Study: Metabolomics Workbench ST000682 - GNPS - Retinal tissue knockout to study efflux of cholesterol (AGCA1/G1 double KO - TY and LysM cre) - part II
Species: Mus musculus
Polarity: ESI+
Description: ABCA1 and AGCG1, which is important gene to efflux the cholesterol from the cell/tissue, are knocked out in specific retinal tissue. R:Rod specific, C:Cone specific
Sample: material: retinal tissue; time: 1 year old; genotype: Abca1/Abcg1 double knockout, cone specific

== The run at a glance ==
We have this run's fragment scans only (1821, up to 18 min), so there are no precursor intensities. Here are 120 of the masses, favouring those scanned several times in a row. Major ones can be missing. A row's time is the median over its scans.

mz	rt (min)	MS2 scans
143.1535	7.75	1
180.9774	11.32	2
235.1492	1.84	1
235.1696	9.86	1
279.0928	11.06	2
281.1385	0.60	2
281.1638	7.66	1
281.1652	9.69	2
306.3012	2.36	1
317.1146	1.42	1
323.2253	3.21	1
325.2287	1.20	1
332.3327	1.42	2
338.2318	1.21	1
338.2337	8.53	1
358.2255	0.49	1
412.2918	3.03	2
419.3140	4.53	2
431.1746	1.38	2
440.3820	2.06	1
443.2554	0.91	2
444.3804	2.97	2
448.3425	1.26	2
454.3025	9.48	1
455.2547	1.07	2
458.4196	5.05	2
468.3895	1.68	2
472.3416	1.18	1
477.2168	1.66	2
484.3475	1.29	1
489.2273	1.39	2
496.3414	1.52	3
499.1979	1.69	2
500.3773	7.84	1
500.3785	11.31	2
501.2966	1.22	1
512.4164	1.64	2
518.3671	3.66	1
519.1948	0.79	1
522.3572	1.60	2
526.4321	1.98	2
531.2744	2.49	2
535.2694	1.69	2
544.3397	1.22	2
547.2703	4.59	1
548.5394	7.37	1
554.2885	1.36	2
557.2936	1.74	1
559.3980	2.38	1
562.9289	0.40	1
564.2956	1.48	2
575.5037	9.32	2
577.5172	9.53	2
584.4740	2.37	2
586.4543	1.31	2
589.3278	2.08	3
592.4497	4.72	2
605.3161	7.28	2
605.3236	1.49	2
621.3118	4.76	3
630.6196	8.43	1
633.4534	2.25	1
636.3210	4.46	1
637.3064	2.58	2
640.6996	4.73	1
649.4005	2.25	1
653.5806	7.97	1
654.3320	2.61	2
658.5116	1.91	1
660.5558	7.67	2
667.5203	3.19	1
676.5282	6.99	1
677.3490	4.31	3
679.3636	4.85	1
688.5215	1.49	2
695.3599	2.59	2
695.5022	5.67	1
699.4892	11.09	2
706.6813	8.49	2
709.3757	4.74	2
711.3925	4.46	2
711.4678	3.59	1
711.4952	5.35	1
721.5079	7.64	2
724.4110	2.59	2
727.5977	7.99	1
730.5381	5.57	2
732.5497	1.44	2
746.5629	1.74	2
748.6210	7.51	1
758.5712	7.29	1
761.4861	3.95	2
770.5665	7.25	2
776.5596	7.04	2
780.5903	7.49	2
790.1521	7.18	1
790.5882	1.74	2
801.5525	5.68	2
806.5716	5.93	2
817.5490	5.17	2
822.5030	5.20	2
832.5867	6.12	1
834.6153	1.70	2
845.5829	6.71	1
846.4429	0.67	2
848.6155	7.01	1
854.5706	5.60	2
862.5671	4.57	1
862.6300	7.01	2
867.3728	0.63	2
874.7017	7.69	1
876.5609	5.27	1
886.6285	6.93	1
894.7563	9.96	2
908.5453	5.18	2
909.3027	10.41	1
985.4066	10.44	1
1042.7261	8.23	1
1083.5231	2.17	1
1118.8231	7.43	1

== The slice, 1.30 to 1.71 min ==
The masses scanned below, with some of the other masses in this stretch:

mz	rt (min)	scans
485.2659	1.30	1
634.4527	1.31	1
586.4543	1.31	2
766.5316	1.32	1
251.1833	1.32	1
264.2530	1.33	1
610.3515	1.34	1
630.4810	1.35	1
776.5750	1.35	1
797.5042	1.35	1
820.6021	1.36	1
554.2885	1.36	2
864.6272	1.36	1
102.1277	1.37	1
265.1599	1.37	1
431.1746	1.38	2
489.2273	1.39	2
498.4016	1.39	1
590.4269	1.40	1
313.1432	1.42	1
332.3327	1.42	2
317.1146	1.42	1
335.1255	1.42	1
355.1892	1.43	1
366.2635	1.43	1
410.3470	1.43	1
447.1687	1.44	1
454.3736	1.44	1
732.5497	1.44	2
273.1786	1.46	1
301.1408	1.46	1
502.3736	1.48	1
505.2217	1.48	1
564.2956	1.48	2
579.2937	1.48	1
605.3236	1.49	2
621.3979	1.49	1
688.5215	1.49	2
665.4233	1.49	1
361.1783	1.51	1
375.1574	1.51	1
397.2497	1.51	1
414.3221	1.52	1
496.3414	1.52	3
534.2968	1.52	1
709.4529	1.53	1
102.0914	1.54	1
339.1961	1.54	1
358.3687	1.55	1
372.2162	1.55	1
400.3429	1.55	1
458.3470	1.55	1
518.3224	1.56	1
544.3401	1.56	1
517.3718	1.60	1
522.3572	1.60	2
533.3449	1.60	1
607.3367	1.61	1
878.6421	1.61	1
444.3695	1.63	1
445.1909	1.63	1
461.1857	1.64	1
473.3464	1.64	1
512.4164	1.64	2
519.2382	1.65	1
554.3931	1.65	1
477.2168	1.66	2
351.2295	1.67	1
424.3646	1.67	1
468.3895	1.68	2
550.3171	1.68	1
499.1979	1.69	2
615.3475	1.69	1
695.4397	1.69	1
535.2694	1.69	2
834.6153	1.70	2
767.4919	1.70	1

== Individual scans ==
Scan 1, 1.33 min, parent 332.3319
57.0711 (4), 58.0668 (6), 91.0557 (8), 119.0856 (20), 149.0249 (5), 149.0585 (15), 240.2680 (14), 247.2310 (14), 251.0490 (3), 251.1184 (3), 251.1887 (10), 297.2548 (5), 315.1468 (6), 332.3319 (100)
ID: Best ion formula, uncertain: C23H42N+.

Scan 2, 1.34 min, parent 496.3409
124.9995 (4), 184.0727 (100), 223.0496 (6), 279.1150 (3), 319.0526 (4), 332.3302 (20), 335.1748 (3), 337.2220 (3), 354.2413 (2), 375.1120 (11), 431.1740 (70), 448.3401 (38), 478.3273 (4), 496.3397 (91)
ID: The ion is C24H51NO7P+.
Fragment ions:
  124.9995 = C2H6O4P+
  184.0727 = C5H15NO4P+
  332.3302 = C23H42N+
  496.3397 = C24H51NO7P+ (precursor)

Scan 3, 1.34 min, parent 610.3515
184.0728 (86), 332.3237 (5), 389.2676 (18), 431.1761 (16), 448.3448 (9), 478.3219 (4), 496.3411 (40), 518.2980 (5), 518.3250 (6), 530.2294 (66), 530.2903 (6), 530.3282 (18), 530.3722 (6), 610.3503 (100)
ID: Fragments are those of a phosphatidylcholine. Mass fits PC 24:6, C32H52NO8P, as [M+H]+. Sum composition; the individual chains are not resolved.
Fragment ions:
  184.0728 = C5H15NO4P+
  389.2676 = C24H37O4+
  448.3448 = C27H46NO4+
  518.3250 = C26H49NO7P+ (loss of C6H4O)
  530.2903 = C26H45NO8P+ (loss of C6H8)
  610.3503 = C32H53NO8P+ (precursor)

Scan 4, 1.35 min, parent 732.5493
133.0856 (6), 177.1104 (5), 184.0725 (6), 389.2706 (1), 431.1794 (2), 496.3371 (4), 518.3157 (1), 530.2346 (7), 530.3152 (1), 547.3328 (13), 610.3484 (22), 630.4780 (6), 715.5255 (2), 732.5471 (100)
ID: Best ion formula, uncertain: C36H78NO13+. A better scan would help confirm this.

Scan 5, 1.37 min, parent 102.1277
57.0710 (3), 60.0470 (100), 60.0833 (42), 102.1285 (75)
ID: Best ion formula, uncertain: C6H16N+. Some main peaks are unassigned, so the spectrum may be mixed.

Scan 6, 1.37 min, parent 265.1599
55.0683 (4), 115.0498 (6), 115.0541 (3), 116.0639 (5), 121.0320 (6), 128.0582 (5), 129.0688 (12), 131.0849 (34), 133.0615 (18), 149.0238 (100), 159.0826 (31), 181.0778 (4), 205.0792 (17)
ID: Low-mass fragments fit 131.0849 C10H11+.

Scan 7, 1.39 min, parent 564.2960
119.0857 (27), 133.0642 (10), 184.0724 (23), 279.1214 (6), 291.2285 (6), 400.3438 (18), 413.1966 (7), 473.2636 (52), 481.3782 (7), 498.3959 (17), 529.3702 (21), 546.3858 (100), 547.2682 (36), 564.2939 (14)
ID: Losses from the precursor: NH3 to 547.2682. Low-mass fragments fit 119.0857 C9H11+.

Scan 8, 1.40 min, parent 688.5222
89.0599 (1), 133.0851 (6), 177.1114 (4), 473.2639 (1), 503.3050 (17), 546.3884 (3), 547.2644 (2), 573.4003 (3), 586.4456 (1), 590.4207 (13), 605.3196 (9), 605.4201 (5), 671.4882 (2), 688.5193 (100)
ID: Best ion formula, uncertain: C34H74NO12+. A better scan would help confirm this.

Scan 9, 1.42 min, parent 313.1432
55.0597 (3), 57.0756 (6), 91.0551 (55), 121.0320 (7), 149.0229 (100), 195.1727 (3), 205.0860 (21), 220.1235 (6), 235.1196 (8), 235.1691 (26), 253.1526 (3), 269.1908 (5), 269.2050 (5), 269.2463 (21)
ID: [M+H]+ of C19H20O4; a weak lead is Benzyl butyl phthalate, CCCCOC(=O)c1ccccc1C(=O)OCc1ccccc1 or something close to it. A better scan would help confirm this.
Candidates for C19H20O4 [M+H]+, with the chance of each:
  0.31 Benzyl butyl phthalate, CCCCOC(=O)c1ccccc1C(=O)OCc1ccccc1
  0.05 1-O-butyl 2-O-(3-methylphenyl) benzene-1,2-dicarboxylate, CCCCOC(=O)c1ccccc1C(=O)Oc1cccc(C)c1
  0.03 1-O-butyl 2-O-(2-methylphenyl) benzene-1,2-dicarboxylate, CCCCOC(=O)c1ccccc1C(=O)Oc1ccccc1C
  0.61 other
Fragment ions:
  91.0551 = C7H7+
  149.0229 = C8H5O3+
  205.0860 = C12H13O3+

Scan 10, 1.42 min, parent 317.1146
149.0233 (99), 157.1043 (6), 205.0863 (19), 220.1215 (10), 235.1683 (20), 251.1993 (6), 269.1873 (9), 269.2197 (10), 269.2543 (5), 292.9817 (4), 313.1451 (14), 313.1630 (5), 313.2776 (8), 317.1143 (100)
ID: [M+K]+ of C16H22O4; a weak lead is Dibutyl phthalate, CCCCOC(=O)c1ccccc1C(=O)OCCCC or something close to it.
Fragment ions:
  149.0233 = C8H5O3+
  205.0863 = C12H13O3+
  317.1143 = C16H22KO4+ (precursor)

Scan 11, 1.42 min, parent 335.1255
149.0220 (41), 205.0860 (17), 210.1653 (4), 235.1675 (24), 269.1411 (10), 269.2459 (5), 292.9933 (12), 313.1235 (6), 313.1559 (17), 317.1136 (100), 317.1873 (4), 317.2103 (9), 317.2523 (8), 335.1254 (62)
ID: Best ion formula, uncertain: C16H24KO5+. This ion alone may not settle the call.
Fragment ions:
  205.0860 = C12H13O3+
  317.1136 = C16H22KO4+ (loss of H2O)
  335.1254 = C16H24KO5+ (precursor)

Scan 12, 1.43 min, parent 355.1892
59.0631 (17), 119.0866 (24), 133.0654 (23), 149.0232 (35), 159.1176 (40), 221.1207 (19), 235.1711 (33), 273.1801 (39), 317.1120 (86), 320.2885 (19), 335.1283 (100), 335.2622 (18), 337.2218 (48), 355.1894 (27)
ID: Low-mass fragments fit 159.1176 C12H15+.

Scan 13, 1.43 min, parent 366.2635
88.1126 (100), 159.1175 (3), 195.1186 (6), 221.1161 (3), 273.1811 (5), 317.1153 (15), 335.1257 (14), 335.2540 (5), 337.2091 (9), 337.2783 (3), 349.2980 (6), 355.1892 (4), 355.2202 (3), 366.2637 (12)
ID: Low-mass fragments fit 88.1126 C5H14N+. Formula candidates: C21H36NO4+ 0.15.

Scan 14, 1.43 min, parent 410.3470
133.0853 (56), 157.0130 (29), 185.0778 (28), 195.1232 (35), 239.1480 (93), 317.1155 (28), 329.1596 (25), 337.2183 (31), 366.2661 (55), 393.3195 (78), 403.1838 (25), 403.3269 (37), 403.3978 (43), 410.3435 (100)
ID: Losses from the precursor: NH3 to 393.3195.

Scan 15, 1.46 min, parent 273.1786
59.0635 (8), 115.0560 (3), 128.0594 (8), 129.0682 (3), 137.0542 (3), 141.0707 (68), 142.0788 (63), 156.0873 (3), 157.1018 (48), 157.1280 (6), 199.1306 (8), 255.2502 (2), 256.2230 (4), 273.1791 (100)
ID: No confident match or formula.

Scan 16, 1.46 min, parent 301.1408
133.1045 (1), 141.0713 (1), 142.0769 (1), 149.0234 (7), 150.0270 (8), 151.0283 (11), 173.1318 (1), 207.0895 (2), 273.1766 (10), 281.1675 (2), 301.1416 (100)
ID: Comes out with scan 10, and the two masses fit one molecule, C16H22O4, as [M+K]+ there and [M+Na]+ here. That would make the ion C16H22NaO4+.

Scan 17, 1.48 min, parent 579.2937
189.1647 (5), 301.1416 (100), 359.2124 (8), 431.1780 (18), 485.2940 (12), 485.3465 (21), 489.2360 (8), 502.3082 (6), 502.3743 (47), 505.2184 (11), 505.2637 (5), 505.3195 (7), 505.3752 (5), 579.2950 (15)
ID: Best ion formula, uncertain: C32H44NaO8+.
Fragment ions:
  189.1647 = C14H21+
  301.1416 = C16H22NaO4+
  505.2184 = C28H34NaO7+ (loss of C4H10O)
  579.2950 = C32H44NaO8+ (precursor)

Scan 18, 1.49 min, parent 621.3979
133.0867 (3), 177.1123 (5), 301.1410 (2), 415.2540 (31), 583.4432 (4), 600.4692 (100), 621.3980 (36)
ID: The ion is C30H62KO10+. This ion alone may not settle the call. Some main peaks are unassigned, so the spectrum may be mixed.

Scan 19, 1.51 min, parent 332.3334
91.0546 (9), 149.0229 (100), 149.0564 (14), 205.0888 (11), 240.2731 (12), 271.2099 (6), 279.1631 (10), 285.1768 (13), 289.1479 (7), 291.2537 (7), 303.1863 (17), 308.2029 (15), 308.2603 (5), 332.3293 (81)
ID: Best ion formula, uncertain: C23H42N+. A better scan would help confirm this. Some main peaks are unassigned, so the spectrum may be mixed.

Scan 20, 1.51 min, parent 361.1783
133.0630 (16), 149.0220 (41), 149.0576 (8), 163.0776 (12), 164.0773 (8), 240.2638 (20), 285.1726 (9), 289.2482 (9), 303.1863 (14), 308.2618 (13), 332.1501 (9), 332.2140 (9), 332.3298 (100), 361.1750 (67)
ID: Best ion formula, uncertain: C22H26NaO3+. This ion alone may not settle the call. Some main peaks are unassigned, so the spectrum may be mixed.

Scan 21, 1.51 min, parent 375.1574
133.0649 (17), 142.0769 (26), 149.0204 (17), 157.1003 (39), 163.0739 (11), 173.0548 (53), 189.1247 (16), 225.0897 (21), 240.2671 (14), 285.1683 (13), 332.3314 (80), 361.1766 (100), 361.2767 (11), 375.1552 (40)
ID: Low-mass fragments fit 173.0548 C6H9N2O4+, 157.1003 C12H13+.

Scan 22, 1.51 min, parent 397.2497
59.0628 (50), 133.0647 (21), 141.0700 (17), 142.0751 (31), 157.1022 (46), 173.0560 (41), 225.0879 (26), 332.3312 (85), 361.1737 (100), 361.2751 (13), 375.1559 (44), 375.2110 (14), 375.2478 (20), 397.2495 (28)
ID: Best ion formula, uncertain: C24H33N2O3+. A better scan would help confirm this. Some main peaks are unassigned, so the spectrum may be mixed.

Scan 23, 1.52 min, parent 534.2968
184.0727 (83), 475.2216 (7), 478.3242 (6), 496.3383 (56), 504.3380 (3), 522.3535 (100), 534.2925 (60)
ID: Best ion formula, uncertain: C24H50KNO7P+. Some main peaks are unassigned, so the spectrum may be mixed.

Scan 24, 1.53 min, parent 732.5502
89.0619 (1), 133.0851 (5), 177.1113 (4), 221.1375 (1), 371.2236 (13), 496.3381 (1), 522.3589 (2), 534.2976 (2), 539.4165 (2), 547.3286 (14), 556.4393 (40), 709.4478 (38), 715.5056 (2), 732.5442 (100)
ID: Best ion formula, uncertain: C36H78NO13+. A better scan would help confirm this.

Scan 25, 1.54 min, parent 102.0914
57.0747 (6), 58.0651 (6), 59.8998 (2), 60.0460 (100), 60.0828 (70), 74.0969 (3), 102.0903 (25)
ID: Best ion formula, uncertain: C5H12NO+. Some main peaks are unassigned, so the spectrum may be mixed.

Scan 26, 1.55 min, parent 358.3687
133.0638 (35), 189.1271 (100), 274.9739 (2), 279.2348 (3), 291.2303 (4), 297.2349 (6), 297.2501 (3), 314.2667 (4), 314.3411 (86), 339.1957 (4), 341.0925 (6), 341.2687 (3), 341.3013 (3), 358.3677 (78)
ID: Best ion formula, uncertain: C22H48NO2+. A better scan would help confirm this.

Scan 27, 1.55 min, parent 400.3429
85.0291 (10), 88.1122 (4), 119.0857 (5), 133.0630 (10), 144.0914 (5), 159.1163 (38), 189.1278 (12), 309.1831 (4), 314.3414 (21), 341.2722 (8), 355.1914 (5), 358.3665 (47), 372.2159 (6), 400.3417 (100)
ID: Best ion formula, uncertain: C23H46NO4+. Class: Fatty Acyls.
Fragment ions:
  85.0291 = C4H5O2+
  88.1122 = C5H14N+
  119.0857 = C9H11+
  159.1163 = C12H15+
  189.1278 = C13H17O+
  314.3414 = C20H44NO+ (loss of C3H2O3)
  400.3417 = C23H46NO4+ (precursor)

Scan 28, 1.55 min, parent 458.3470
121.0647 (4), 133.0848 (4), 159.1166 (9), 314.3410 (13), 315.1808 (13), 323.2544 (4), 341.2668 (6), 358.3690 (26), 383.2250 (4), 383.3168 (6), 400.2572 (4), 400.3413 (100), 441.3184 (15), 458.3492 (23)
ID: The ion is C25H48NO6+.
Fragment ions:
  121.0647 = C8H9O+
  159.1166 = C12H15+
  314.3410 = C20H44NO+
  315.1808 = C16H27O6+
  341.2668 = C20H37O4+
  358.3690 = C22H48NO2+ (loss of C3O4)
  383.3168 = C23H43O4+ (loss of C2H5NO2)
  400.3413 = C23H46NO4+ (loss of C2H2O2)
  441.3184 = C25H45O6+ (loss of NH3)
  458.3492 = C25H48NO6+ (precursor)

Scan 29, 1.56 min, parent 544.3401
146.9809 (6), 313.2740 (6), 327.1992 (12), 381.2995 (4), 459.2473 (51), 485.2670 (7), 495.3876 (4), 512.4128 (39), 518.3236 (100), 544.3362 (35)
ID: Best ion formula, uncertain: C26H52NNaO7P+. This ion alone may not settle the call.

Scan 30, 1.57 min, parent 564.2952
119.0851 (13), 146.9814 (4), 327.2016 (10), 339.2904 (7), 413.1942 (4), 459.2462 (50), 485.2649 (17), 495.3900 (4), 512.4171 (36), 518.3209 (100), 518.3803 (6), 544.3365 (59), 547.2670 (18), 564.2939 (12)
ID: Losses from the precursor: NH3 to 547.2670. Low-mass fragments fit 119.0851 C9H11+.

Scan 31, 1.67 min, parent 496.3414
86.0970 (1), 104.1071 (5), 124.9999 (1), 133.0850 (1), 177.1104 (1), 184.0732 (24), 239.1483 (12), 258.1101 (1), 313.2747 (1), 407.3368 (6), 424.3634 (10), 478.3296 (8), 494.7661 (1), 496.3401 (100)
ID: Fragments are those of a lysophosphatidylcholine. Mass fits LPC 16:0, C24H50NO7P, as [M+H]+. Branching and the place of the chain on the backbone are not determined.
Fragment ions:
  104.1071 = C5H14NO+
  124.9999 = C2H6O4P+
  184.0732 = C5H15NO4P+
  313.2747 = C19H37O3+
  478.3296 = C24H49NO6P+ (loss of H2O)
  496.3401 = C24H51NO7P+ (precursor)

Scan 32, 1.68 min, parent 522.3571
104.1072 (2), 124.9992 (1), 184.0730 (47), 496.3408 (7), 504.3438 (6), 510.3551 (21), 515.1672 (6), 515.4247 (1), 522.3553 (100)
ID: lysophosphatidylcholine; LPC 18:1; C26H52NO7P; [M+H]+. Double-bond position and branching are not determined.
Fragment ions:
  104.1072 = C5H14NO+
  184.0730 = C5H15NO4P+
  496.3408 = C24H51NO7P+ (loss of C2H2)
  504.3438 = C26H51NO6P+ (loss of H2O)
  522.3553 = C26H53NO7P+ (precursor)

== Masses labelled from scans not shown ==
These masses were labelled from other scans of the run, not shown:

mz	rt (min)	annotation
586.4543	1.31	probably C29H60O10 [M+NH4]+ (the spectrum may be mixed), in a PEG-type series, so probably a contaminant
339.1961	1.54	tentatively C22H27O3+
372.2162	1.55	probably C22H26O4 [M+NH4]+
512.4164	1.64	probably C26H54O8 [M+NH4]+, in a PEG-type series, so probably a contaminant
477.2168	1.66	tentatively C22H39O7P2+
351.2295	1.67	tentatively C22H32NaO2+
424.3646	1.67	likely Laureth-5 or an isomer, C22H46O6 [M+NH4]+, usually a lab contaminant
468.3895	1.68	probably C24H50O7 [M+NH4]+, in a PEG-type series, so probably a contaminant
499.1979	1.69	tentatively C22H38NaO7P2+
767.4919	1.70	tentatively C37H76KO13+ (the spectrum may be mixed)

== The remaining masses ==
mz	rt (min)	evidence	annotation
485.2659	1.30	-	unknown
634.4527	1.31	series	probably a PEG-type polymer or detergent, in a series with steps of C2H4O
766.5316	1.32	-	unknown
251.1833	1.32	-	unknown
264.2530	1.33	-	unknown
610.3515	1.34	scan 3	PC 24:6, C32H52NO8P [M+H]+
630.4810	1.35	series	probably a PEG-type polymer or detergent, in a series with steps of C2H4O
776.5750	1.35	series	probably a PEG-type polymer or detergent, in a series with steps of C2H4O
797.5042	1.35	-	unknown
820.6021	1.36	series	probably a PEG-type polymer or detergent, in a series with steps of C2H4O
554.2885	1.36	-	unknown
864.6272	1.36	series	probably a PEG-type polymer or detergent, in a series with steps of C2H4O
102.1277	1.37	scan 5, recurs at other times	tentatively C6H16N+ (the spectrum may be mixed) (perhaps background, or a peak's tail)
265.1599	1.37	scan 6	unknown
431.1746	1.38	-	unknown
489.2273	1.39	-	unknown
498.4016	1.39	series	probably a PEG-type polymer or detergent, in a series with steps of C2H4O
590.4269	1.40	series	probably a PEG-type polymer or detergent, in a series with steps of C2H4O
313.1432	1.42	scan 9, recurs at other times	tentatively Benzyl butyl phthalate or an isomer, C19H20O4 [M+H]+, usually a lab contaminant (perhaps background, or a peak's tail)
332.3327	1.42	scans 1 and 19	tentatively C23H42N+
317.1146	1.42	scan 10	tentatively Dibutyl phthalate or an isomer, C16H22O4 [M+K]+, usually a lab contaminant
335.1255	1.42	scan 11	tentatively C16H24KO5+
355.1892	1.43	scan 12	unknown
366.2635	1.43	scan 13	unknown
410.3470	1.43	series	probably a PEG-type polymer or detergent, in a series with steps of C2H4O
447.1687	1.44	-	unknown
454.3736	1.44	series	probably a PEG-type polymer or detergent, in a series with steps of C2H4O
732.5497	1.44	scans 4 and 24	tentatively C36H78NO13+, in a PEG-type series, so probably a contaminant
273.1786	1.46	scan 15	unknown
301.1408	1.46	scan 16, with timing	probably [M+Na]+ of the molecule that gives 317.1146 (tentatively Dibutyl phthalate or an isomer), usually a lab contaminant
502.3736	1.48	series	probably a PEG-type polymer or detergent, in a series with steps of C2H4O
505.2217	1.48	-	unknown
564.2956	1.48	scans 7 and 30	unknown
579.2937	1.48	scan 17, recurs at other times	tentatively C32H44NaO8+ (perhaps background, or a peak's tail)
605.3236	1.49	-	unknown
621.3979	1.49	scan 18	probably C30H62KO10+ (the spectrum may be mixed), in a PEG-type series, so probably a contaminant
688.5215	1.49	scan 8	tentatively C34H74NO12+, in a PEG-type series, so probably a contaminant
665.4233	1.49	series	probably a PEG-type polymer or detergent, in a series with steps of C2H4O
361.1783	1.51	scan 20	tentatively C22H26NaO3+ (the spectrum may be mixed)
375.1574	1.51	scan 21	unknown
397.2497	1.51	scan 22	tentatively C24H33N2O3+ (the spectrum may be mixed)
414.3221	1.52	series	probably a PEG-type polymer or detergent, in a series with steps of C2H4O
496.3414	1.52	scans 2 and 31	LPC 16:0, C24H50NO7P [M+H]+
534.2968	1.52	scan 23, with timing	probably [M+K]+ of the molecule that gives 496.3414 (LPC 16:0)
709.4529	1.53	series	probably a PEG-type polymer or detergent, in a series with steps of C2H4O
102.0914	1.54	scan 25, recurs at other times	tentatively C5H12NO+ (the spectrum may be mixed) (perhaps background, or a peak's tail)
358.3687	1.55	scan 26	tentatively C22H48NO2+
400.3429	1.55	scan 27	tentatively C23H46NO4+
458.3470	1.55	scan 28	C25H48NO6+, in a PEG-type series, so probably a contaminant
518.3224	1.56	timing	probably [M+Na]+ of the molecule that gives 496.3414 (LPC 16:0)
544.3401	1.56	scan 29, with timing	probably [M+Na]+ of the molecule that gives 522.3572 (LPC 18:1)
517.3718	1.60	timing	probably [M+Na]+ of the molecule that gives 512.4164 (C26H54O8), in a PEG-type series, so probably a contaminant
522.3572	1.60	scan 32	LPC 18:1, C26H52NO7P [M+H]+
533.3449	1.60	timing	probably [M+K]+ of the molecule that gives 512.4164 (C26H54O8), in a PEG-type series, so probably a contaminant
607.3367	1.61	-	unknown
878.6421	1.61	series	probably a PEG-type polymer or detergent, in a series with steps of C2H4O
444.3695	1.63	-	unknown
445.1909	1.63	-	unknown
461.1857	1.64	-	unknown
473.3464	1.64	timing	probably [M+Na]+ of the molecule that gives 468.3895 (C24H50O7), in a PEG-type series, so probably a contaminant
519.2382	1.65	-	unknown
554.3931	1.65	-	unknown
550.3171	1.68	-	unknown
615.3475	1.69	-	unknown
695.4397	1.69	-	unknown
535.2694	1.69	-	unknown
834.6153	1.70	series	probably a PEG-type polymer or detergent, in a series with steps of C2H4O

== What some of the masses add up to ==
- At 1.42 min, 2 masses probably come from one molecule, tentatively Dibutyl phthalate or an isomer (C16H22O4), usually a lab contaminant: 317.1146 [M+K]+ and 301.1408 [M+Na]+.
- At 1.52 min, 3 masses probably come from one molecule, LPC 16:0 (C24H50NO7P): 496.3414 [M+H]+, 518.3224 [M+Na]+ and 534.2968 [M+K]+.
- At 1.60 min, 2 masses probably come from one molecule, LPC 18:1 (C26H52NO7P): 522.3572 [M+H]+ and 544.3401 [M+Na]+.
- At 1.64 min, 3 masses probably come from one molecule, C26H54O8, in a PEG-type series, so probably a contaminant: 512.4164 [M+NH4]+, 517.3718 [M+Na]+ and 533.3449 [M+K]+.
- At 1.68 min, 2 masses probably come from one molecule, C24H50O7, in a PEG-type series, so probably a contaminant: 468.3895 [M+NH4]+ and 473.3464 [M+Na]+.